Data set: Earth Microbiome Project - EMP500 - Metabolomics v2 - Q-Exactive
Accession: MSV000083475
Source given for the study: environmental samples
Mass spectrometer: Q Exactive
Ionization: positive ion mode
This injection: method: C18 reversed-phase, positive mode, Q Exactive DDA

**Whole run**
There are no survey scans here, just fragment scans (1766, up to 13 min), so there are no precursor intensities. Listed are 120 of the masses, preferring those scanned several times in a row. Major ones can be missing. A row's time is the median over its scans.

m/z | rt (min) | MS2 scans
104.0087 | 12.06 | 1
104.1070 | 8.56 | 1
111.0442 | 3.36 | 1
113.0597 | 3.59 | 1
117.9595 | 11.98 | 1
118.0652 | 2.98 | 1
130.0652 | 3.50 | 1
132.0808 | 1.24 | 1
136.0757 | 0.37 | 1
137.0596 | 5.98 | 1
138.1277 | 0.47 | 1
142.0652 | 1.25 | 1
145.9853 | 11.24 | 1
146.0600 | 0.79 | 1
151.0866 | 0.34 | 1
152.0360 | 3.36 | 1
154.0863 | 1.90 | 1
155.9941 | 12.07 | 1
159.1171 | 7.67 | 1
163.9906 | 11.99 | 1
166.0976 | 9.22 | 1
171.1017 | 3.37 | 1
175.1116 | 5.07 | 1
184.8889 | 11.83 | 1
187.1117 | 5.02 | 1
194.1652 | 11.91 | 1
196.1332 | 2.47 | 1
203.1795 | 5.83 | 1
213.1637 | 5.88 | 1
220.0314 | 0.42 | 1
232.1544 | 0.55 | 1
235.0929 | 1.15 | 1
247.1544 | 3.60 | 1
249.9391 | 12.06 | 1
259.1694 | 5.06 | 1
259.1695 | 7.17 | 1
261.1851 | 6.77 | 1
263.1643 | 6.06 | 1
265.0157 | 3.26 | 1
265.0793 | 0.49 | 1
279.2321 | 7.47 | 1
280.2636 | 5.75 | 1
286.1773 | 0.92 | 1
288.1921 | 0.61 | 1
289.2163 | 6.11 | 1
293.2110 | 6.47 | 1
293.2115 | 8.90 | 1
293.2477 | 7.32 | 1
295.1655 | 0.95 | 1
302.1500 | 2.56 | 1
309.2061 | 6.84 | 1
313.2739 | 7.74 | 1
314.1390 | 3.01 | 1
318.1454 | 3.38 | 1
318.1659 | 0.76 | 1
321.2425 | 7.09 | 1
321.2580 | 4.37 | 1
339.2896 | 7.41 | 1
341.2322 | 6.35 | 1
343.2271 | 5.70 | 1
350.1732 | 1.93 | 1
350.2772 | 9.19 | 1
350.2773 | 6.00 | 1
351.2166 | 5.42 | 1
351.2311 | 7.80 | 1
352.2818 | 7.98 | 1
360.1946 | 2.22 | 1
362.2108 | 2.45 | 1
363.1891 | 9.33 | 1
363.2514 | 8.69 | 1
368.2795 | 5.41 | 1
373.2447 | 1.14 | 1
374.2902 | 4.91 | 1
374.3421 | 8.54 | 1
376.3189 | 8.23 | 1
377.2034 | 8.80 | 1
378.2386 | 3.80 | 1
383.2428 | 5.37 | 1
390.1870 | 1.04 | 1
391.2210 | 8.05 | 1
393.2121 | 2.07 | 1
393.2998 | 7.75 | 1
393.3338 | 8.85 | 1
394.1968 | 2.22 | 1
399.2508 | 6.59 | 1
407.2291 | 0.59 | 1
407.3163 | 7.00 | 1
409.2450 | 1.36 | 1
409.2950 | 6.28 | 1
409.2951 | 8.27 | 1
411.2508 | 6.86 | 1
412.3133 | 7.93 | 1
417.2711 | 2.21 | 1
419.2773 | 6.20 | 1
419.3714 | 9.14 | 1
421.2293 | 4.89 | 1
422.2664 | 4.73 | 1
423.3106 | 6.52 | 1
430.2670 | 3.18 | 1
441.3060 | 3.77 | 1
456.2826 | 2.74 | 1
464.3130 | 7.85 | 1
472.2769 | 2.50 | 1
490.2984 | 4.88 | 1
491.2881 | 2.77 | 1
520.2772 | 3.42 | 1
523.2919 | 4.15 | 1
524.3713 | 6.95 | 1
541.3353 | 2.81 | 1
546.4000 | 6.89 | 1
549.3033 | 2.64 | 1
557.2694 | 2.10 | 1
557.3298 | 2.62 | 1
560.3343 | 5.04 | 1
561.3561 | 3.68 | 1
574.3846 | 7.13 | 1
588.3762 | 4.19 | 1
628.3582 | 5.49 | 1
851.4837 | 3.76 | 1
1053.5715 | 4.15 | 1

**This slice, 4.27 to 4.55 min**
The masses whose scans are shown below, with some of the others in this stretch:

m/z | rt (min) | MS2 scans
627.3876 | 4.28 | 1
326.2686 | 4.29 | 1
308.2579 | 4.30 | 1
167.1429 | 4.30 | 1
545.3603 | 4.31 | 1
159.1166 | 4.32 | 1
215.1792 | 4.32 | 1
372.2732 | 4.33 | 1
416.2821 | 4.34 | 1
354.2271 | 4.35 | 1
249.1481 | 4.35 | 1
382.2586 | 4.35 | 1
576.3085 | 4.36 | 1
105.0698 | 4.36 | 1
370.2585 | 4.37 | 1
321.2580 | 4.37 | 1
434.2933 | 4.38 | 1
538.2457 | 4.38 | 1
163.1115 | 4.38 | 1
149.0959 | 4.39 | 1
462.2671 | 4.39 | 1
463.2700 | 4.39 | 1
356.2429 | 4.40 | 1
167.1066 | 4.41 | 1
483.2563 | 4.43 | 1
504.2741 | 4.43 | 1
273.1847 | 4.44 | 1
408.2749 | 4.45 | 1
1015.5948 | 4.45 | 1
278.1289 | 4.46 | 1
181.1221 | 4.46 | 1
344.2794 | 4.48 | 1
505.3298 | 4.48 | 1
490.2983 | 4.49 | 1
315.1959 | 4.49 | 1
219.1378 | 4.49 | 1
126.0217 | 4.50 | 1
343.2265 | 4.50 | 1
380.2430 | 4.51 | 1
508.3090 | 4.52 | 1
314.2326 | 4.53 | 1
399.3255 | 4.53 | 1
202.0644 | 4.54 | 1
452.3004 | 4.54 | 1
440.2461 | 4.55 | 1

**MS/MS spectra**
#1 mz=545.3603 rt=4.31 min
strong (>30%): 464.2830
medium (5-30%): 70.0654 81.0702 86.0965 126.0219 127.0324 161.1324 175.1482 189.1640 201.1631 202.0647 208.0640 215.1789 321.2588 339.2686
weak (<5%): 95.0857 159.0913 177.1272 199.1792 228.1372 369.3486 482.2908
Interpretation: Likely formula C28H49NO6S ([M+NH4]+, ion C28H53N2O6S+). Confidence 0.88.
Ranked candidates for C28H49NO6S [M+NH4]+: CCOC1CCC2(C)C(C1)CC(O)C1C2CCC2(C)C(C(C)CCC(=O)NCCS(=O)(=O)O)CCC12 0.07; CCOC1CC2CC(O)CCC2(C)C2CCC3(C)C(C(C)CCC(=O)NCCS(=O)(=O)O)CCC3C12 0.06; CCOS(=O)(=O)CCNC(=O)CCC(C)C1CCC2C3C(O)CC4CC(O)CCC4(C)C3CCC12C 0.05; COC1CCC2(C)C(C1)CC(OC)C1C2CCC2(C)C(C(C)CCC(=O)NCCS(=O)(=O)O)CCC12 0.03; something else 0.79
Assigned peaks: 464.2830 C26H42NO4S+; 369.3486 C22H45N2O2+; 215.1789 C16H23+; 208.0640 C7H14NO4S+; 202.0647 C15H8N+; 201.1631 C15H21+; 189.1640 C14H21+; 177.1272 C12H17O+; 175.1482 C13H19+; 161.1324 C12H17+; 159.0913 C10H11N2+; 127.0324 C5H7N2S+; 126.0219 C2H8NO3S+; 95.0857 C7H11+; 86.0965 C5H12N+; 81.0702 C6H9+; 70.0654 C4H8N+

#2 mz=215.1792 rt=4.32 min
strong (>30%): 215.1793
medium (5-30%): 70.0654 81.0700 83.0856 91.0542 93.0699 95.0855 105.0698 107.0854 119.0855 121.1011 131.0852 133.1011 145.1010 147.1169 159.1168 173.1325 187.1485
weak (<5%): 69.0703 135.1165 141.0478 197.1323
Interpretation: Precursor loses C2H4 to 187.1485, C3H6 to 173.1325, C4H8 to 159.1168, C5H8 to 147.1169. Small ions: 173.1325 C13H17+, 159.1168 C12H15+, 147.1169 C11H15+, 145.1010 C11H13+, 135.1165 C10H15+, 133.1011 C10H13+, 131.0852 C10H11+, 121.1011 C9H13+, 119.0855 C9H11+, 107.0854 C8H11+, 105.0698 C8H9+, 95.0855 C7H11+, 93.0699 C7H9+, 91.0542 C7H7+, 83.0856 C6H11+, 81.0700 C6H9+, 69.0703 C5H9+.

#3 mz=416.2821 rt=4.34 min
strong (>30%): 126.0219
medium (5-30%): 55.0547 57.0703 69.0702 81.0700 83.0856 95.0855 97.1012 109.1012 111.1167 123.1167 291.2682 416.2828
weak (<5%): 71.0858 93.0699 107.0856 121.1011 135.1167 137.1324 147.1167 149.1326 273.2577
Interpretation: The ion is C22H42NO4S+. Confidence 0.99.
Assigned peaks: 416.2828 precursor; 291.2682 C20H35O+; 273.2577 C20H33+; 137.1324 C10H17+; 126.0219 C2H8NO3S+; 123.1167 C9H15+; 121.1011 C9H13+; 111.1167 C8H15+; 109.1012 C8H13+; 97.1012 C7H13+; 95.0855 C7H11+; 83.0856 C6H11+; 81.0700 C6H9+; 69.0702 C5H9+; 57.0703 C4H9+; 55.0547 C4H7+

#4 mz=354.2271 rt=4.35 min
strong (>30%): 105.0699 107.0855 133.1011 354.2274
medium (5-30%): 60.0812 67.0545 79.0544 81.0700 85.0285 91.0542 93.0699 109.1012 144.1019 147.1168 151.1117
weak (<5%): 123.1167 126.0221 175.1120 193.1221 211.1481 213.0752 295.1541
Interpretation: Likely formula C19H31NO5 ([M+H]+, ion C19H32NO5+). Confidence 0.91.
Ranked candidates for C19H31NO5 [M+H]+: CCC=CCC1C(=O)CCC1CC(=O)OC(CC(=O)[O-])C[N+](C)(C)C (in silico) 0.18; something else 0.82
Assigned peaks: 354.2274 precursor; 151.1117 C10H15O+; 147.1168 C11H15+; 144.1019 C7H14NO2+; 133.1011 C10H13+; 123.1167 C9H15+; 109.1012 C8H13+; 107.0855 C8H11+; 105.0699 C8H9+; 93.0699 C7H9+; 91.0542 C7H7+; 85.0285 C4H5O2+; 81.0700 C6H9+; 79.0544 C6H7+; 67.0545 C5H7+; 60.0812 C3H10N+

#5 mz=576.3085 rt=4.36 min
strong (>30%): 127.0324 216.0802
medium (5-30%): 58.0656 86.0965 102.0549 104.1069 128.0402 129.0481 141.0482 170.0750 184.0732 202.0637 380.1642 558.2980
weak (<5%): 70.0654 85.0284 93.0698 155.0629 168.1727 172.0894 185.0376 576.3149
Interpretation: Precursor loses H2O to 558.2980. Small ions: 104.1069 C5H14NO+, 102.0549 C4H8NO2+, 86.0965 C5H12N+, 58.0656 C3H8N+.

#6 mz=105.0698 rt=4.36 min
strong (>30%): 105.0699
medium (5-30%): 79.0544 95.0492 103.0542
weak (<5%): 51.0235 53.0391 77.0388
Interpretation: The ion is C8H9+.

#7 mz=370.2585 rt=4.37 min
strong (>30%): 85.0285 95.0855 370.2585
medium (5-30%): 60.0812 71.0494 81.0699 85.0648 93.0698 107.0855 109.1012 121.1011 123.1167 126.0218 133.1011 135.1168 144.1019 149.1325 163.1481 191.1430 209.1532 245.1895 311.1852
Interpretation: [M+H]+ of CAR 13:2;O, C20H35NO5 (rule-based lipid annotation).
Assigned peaks: 370.2585 precursor; 311.1852 C17H27O5+ (loss of C3H9N); 245.1895 C17H25O+; 209.1532 C13H21O2+; 191.1430 C13H19O+; 163.1481 C12H19+; 149.1325 C11H17+; 144.1019 C7H14NO2+; 135.1168 C10H15+; 133.1011 C10H13+; 123.1167 C9H15+; 121.1011 C9H13+; 109.1012 C8H13+; 107.0855 C8H11+; 95.0855 C7H11+; 93.0698 C7H9+; 85.0648 C5H9O+; 85.0285 C4H5O2+; 81.0699 C6H9+; 71.0494 C4H7O+; 60.0812 C3H10N+

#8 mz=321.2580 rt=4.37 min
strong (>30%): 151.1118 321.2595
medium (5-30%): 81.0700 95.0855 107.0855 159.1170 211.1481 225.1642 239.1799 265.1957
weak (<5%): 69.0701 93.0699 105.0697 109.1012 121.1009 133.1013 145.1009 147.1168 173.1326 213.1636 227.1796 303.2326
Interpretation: Small ions: 173.1326 C13H17+, 159.1170 C12H15+, 147.1168 C11H15+, 145.1009 C11H13+, 133.1013 C10H13+, 121.1009 C9H13+, 109.1012 C8H13+, 107.0855 C8H11+, 105.0697 C8H9+, 95.0855 C7H11+, 93.0699 C7H9+, 81.0700 C6H9+, 69.0701 C5H9+.

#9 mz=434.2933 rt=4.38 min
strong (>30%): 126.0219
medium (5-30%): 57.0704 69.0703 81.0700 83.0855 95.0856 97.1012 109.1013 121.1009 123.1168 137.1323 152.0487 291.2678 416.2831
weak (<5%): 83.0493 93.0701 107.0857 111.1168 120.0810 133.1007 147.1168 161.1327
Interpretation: Tentatively the lipid FA 20:1;O amide of taurine (C22H43NO5S, [M+H]+). Confidence 0.75.
Assigned peaks: 416.2831 C22H42NO4S+ (loss of H2O); 291.2678 C20H35O+; 161.1327 C12H17+; 137.1323 C10H17+; 126.0219 C2H8NO3S+; 123.1168 C9H15+; 121.1009 C9H13+; 111.1168 C8H15+; 109.1013 C8H13+; 107.0857 C8H11+; 97.1012 C7H13+; 95.0856 C7H11+; 83.0855 C6H11+; 81.0700 C6H9+; 69.0703 C5H9+; 57.0704 C4H9+

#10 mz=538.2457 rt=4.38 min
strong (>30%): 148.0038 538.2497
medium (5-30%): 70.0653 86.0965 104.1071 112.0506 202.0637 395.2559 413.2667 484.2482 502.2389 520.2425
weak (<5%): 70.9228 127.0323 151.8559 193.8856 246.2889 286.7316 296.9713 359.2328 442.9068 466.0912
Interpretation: Small ions: 112.0506 C4H6N3O+, 104.1071 C5H14NO+, 86.0965 C5H12N+, 70.0653 C4H8N+.

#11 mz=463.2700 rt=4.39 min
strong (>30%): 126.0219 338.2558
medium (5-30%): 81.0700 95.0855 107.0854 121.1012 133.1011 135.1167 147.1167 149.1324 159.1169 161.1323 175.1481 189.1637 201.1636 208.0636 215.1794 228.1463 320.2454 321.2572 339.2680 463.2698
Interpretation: Small ions: 161.1323 C12H17+, 159.1169 C12H15+, 149.1324 C11H17+, 147.1167 C11H15+, 135.1167 C10H15+, 133.1011 C10H13+, 121.1012 C9H13+, 107.0854 C8H11+, 95.0855 C7H11+, 81.0700 C6H9+.

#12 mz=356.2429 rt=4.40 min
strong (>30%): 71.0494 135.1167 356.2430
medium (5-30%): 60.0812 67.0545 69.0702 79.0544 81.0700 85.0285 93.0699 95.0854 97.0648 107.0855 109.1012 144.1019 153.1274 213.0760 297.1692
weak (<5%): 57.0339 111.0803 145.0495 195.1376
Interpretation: The ion is C19H34NO5+. Confidence 1.00.
Assigned peaks: 356.2430 precursor; 297.1692 C16H25O5+ (loss of C3H9N); 213.0760 C10H13O5+; 153.1274 C10H17O+; 145.0495 C6H9O4+; 144.1019 C7H14NO2+; 135.1167 C10H15+; 109.1012 C8H13+; 107.0855 C8H11+; 97.0648 C6H9O+; 95.0854 C7H11+; 93.0699 C7H9+; 85.0285 C4H5O2+; 81.0700 C6H9+; 79.0544 C6H7+; 71.0494 C4H7O+; 69.0702 C5H9+; 67.0545 C5H7+; 60.0812 C3H10N+; 57.0339 C3H5O+

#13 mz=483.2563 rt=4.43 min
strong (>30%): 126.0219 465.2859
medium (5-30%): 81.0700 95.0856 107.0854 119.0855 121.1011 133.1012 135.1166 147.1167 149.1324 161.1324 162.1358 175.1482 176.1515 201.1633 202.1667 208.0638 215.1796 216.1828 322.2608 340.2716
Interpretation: Small ions: 161.1324 C12H17+, 149.1324 C11H17+, 147.1167 C11H15+, 135.1166 C10H15+, 133.1012 C10H13+, 121.1011 C9H13+, 119.0855 C9H11+, 107.0854 C8H11+, 95.0856 C7H11+, 81.0700 C6H9+.

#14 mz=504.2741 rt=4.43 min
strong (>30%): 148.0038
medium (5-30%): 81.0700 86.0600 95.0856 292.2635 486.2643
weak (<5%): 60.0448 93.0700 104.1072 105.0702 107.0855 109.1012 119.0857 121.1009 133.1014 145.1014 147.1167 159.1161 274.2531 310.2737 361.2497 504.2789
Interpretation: Likely formula C26H43NO5S ([M+Na]+, ion C26H43NNaO5S+). Confidence 0.91.
Ranked candidates for C26H43NO5S [M+Na]+: CC(CCC(=O)NCCS(=O)(=O)O)C1CCC2C3CC=C4CC(O)CCC4(C)C3CCC12C 0.27; CC(CCC(=O)NCCS(=O)(=O)O)C1CCC2C3C(O)CC4CC=CCC4(C)C3CCC12C (in silico) 0.04; CC(CCC(=O)NCCS(=O)(=O)O)C1CCC2C3CCC4CCCCC4(C)C3CC(=O)C12C (in silico) 0.03; something else 0.66
Assigned peaks: 504.2789 precursor; 486.2643 C26H41NNaO4S+ (loss of H2O); 310.2737 C19H36NO2+; 292.2635 C19H34NO+; 95.0856 C7H11+; 86.0600 C4H8NO+; 81.0700 C6H9+

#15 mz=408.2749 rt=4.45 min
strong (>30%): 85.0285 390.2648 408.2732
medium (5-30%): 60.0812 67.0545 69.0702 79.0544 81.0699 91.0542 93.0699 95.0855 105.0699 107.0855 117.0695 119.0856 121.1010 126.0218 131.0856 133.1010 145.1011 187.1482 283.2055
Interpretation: CAR 16:4;O, C23H37NO5, [M+H]+; acylcarnitine by its class-specific fragments. The places of the oxygens and of any double bond are not determined.
Assigned peaks: 408.2732 precursor; 390.2648 C23H36NO4+ (loss of H2O); 283.2055 C20H27O+; 187.1482 C14H19+; 145.1011 C11H13+; 133.1010 C10H13+; 131.0856 C10H11+; 121.1010 C9H13+; 119.0856 C9H11+; 117.0695 C9H9+; 107.0855 C8H11+; 105.0699 C8H9+; 95.0855 C7H11+; 93.0699 C7H9+; 91.0542 C7H7+; 85.0285 C4H5O2+; 81.0699 C6H9+; 79.0544 C6H7+; 69.0702 C5H9+; 67.0545 C5H7+; 60.0812 C3H10N+

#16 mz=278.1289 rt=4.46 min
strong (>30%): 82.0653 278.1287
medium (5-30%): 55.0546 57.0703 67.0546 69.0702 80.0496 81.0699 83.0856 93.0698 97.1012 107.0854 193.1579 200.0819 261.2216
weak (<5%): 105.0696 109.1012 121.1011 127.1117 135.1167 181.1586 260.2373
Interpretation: Ion formula probably C17H16N3O+. Confidence 0.57.
Ranked candidates for C17H15N3O [M+H]+: 4-(3-naphthalen-1-yl-1,2,4-oxadiazol-5-yl)pentanenitrile, CC(CCC#N)c1nc(-c2cccc3ccccc23)no1 0.09; 4-(3-naphthalen-2-yl-1,2,4-oxadiazol-5-yl)pentanenitrile, CC(CCC#N)c1nc(-c2ccc3ccccc3c2)no1 0.05; something else 0.86
Assigned peaks: 278.1287 precursor; 200.0819 C11H10N3O+ (loss of C6H6); 107.0854 C8H11+; 105.0696 C8H9+; 93.0698 C7H9+; 82.0653 C5H8N+; 81.0699 C6H9+; 80.0496 C5H6N+; 69.0702 C5H9+; 67.0546 C5H7+; 57.0703 C4H9+; 55.0546 C4H7+

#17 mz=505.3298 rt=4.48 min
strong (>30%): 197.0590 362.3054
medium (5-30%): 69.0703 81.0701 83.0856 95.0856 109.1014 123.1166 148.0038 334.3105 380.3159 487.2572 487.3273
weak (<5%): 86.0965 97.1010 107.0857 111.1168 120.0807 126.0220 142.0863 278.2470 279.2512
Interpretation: Small ions: 123.1166 C9H15+, 109.1014 C8H13+, 95.0856 C7H11+, 83.0856 C6H11+, 81.0701 C6H9+, 69.0703 C5H9+.

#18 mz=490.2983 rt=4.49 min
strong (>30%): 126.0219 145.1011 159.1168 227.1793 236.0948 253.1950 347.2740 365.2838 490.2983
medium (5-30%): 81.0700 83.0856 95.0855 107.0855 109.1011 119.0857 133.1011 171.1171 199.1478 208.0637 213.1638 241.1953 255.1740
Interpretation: The ion is C28H44NO4S+. Confidence 0.94.
Assigned peaks: 490.2983 precursor; 365.2838 C26H37O+; 347.2740 C26H35+; 255.1740 C18H23O+; 253.1950 C19H25+; 241.1953 C18H25+; 236.0948 C9H18NO4S+; 227.1793 C17H23+; 213.1638 C16H21+; 208.0637 C7H14NO4S+; 199.1478 C15H19+; 171.1171 C13H15+; 159.1168 C12H15+; 145.1011 C11H13+; 133.1011 C10H13+; 126.0219 C2H8NO3S+; 119.0857 C9H11+; 109.1011 C8H13+; 107.0855 C8H11+; 95.0855 C7H11+; 83.0856 C6H11+; 81.0700 C6H9+

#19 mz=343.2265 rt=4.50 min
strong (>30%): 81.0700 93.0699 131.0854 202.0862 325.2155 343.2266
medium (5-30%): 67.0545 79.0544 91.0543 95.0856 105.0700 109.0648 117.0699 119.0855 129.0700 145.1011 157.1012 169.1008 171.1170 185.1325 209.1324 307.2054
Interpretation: [M+H-H2O]+ of C22H32O4, probably Iloprost, CC#CCC(C)C(O)C=CC1C(O)CC2CC(=CCCCC(=O)O)CC21. Confidence 0.80.
Ranked candidates for C22H32O4 [M+H-H2O]+: Iloprost, CC#CCC(C)C(O)C=CC1C(O)CC2CC(=CCCCC(=O)O)CC21 0.80; something else 0.20
Assigned peaks: 343.2266 precursor; 325.2155 C22H29O2+ (loss of H2O); 307.2054 C22H27O+ (loss of 2 H2O); 209.1324 C16H17+; 185.1325 C14H17+; 171.1170 C13H15+; 169.1008 C13H13+; 157.1012 C12H13+; 145.1011 C11H13+; 131.0854 C10H11+; 129.0700 C10H9+; 119.0855 C9H11+; 117.0699 C9H9+; 109.0648 C7H9O+; 105.0700 C8H9+; 95.0856 C7H11+; 93.0699 C7H9+; 91.0543 C7H7+; 81.0700 C6H9+ (*C(C)CC#CC); 79.0544 C6H7+; 67.0545 C5H7+

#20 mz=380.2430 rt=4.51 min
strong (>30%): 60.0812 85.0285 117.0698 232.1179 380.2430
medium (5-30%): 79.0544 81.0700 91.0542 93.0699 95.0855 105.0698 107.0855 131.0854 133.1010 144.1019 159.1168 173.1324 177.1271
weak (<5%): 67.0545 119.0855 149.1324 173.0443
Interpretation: [M+H]+ of CAR 14:4;O, C21H33NO5 (rule-based lipid annotation). The places of the oxygens and of any double bond are not determined.
Assigned peaks: 380.2430 precursor; 232.1179 C10H18NO5+; 177.1271 C12H17O+; 173.1324 C13H17+; 173.0443 C7H9O5+; 159.1168 C12H15+; 149.1324 C11H17+; 144.1019 C7H14NO2+; 133.1010 C10H13+; 131.0854 C10H11+; 119.0855 C9H11+; 117.0698 C9H9+; 107.0855 C8H11+; 105.0698 C8H9+; 95.0855 C7H11+; 93.0699 C7H9+; 91.0542 C7H7+; 85.0285 C4H5O2+; 81.0700 C6H9+; 79.0544 C6H7+; 67.0545 C5H7+; 60.0812 C3H10N+

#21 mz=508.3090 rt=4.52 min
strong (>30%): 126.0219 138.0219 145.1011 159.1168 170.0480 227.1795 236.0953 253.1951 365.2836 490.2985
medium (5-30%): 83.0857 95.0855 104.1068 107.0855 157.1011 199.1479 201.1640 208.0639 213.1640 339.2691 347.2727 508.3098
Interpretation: Likely formula C28H49NO7S ([M+H-2H2O]+, ion C28H46NO5S+). Confidence 0.83.
Ranked candidates: CC(CCCCC(=O)NCCS(=O)(=O)O)C1CCC2C3C(O)CC4CC(O)CCC4(C)C3CC(O)C12C as [M+H-2H2O]+ (in silico) 0.08; CCC(CC(C)C1CCC2C3C(O)CC4CC(O)CCC4(C)C3CC(O)C12C)C(=O)NCCS(=O)(=O)O as [M+H-2H2O]+ (in silico) 0.06; CC(CCC=CC(=O)NCCS(=O)(=O)O)C1CCC2C3C(O)CC4CC(O)CCC4(C)C3CCC12C as [M+H-H2O]+ 0.05; something else 0.81
Assigned peaks: 508.3098 precursor; 490.2985 C28H44NO4S+ (loss of H2O); 365.2836 C26H37O+; 347.2727 C26H35+; 339.2691 C24H35O+; 253.1951 C19H25+; 236.0953 C9H18NO4S+; 227.1795 C17H23+; 213.1640 C16H21+; 208.0639 C7H14NO4S+; 201.1640 C15H21+; 199.1479 C15H19+; 170.0480 C4H12NO4S+; 159.1168 C12H15+; 157.1011 C12H13+; 145.1011 C11H13+; 138.0219 C3H8NO3S+; 126.0219 C2H8NO3S+; 107.0855 C8H11+; 104.1068 C5H14NO+; 95.0855 C7H11+; 83.0857 C6H11+

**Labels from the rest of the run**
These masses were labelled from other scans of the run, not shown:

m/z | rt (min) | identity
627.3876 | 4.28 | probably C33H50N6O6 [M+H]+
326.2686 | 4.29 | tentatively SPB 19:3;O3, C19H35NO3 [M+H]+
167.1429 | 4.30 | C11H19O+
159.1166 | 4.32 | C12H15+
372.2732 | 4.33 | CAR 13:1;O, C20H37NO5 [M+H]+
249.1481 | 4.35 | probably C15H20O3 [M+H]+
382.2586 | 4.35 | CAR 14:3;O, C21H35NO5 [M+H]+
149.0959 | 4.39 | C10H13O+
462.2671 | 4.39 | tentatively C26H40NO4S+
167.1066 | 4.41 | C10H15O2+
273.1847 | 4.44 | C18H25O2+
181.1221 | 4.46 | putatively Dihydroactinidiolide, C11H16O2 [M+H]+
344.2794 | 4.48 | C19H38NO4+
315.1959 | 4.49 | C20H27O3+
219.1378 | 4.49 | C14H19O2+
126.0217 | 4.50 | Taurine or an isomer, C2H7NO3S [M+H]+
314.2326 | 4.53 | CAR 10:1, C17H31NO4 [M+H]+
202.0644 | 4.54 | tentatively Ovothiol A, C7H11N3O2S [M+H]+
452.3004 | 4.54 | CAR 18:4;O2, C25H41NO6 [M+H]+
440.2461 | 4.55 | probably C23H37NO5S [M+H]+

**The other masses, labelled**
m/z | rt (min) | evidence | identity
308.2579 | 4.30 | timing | probably [M+H-H2O]+ of the molecule that gives 326.2686 (tentatively SPB 19:3;O3)
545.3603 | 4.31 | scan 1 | probably C28H49NO6S [M+NH4]+
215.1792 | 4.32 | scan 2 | unassigned
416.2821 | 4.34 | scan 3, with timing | probably [M+H-H2O]+ of the molecule that gives 434.2933 (tentatively FA 20:1;O amide of taurine)
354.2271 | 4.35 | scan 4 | probably C19H31NO5 [M+H]+
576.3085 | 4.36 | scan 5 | unassigned
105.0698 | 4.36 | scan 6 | probably C8H9+
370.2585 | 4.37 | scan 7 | CAR 13:2;O, C20H35NO5 [M+H]+
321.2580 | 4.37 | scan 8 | unassigned
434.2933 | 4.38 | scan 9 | tentatively FA 20:1;O amide of taurine, C22H43NO5S [M+H]+
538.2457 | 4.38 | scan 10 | unassigned
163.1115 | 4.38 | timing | probably [M+H-H2O]+ of the molecule that gives 181.1221 (putatively Dihydroactinidiolide)
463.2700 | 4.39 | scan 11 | unassigned
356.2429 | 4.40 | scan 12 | C19H34NO5+
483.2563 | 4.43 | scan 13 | unassigned
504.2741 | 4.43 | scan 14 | probably C26H43NO5S [M+Na]+
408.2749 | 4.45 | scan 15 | CAR 16:4;O, C23H37NO5 [M+H]+
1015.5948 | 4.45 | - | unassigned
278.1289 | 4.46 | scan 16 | tentatively C17H16N3O+
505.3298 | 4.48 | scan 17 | unassigned
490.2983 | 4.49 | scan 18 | C28H44NO4S+
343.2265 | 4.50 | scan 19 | likely Iloprost, C22H32O4 [M+H-H2O]+
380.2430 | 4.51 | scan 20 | CAR 14:4;O, C21H33NO5 [M+H]+
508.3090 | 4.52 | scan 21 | probably C28H49NO7S [M+H-2H2O]+
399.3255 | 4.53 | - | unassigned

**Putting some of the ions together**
- At 4.29 min, 2 masses probably come from one molecule, tentatively SPB 19:3;O3 (C19H35NO3): 326.2686 [M+H]+ and 308.2579 [M+H-H2O]+.
- At 4.38 min, 2 masses probably come from one molecule, tentatively FA 20:1;O amide of taurine (C22H43NO5S): 434.2933 [M+H]+ and 416.2821 [M+H-H2O]+.
- At 4.46 min, 2 masses probably come from one molecule, putatively Dihydroactinidiolide (C11H16O2): 181.1221 [M+H]+ and 163.1115 [M+H-H2O]+.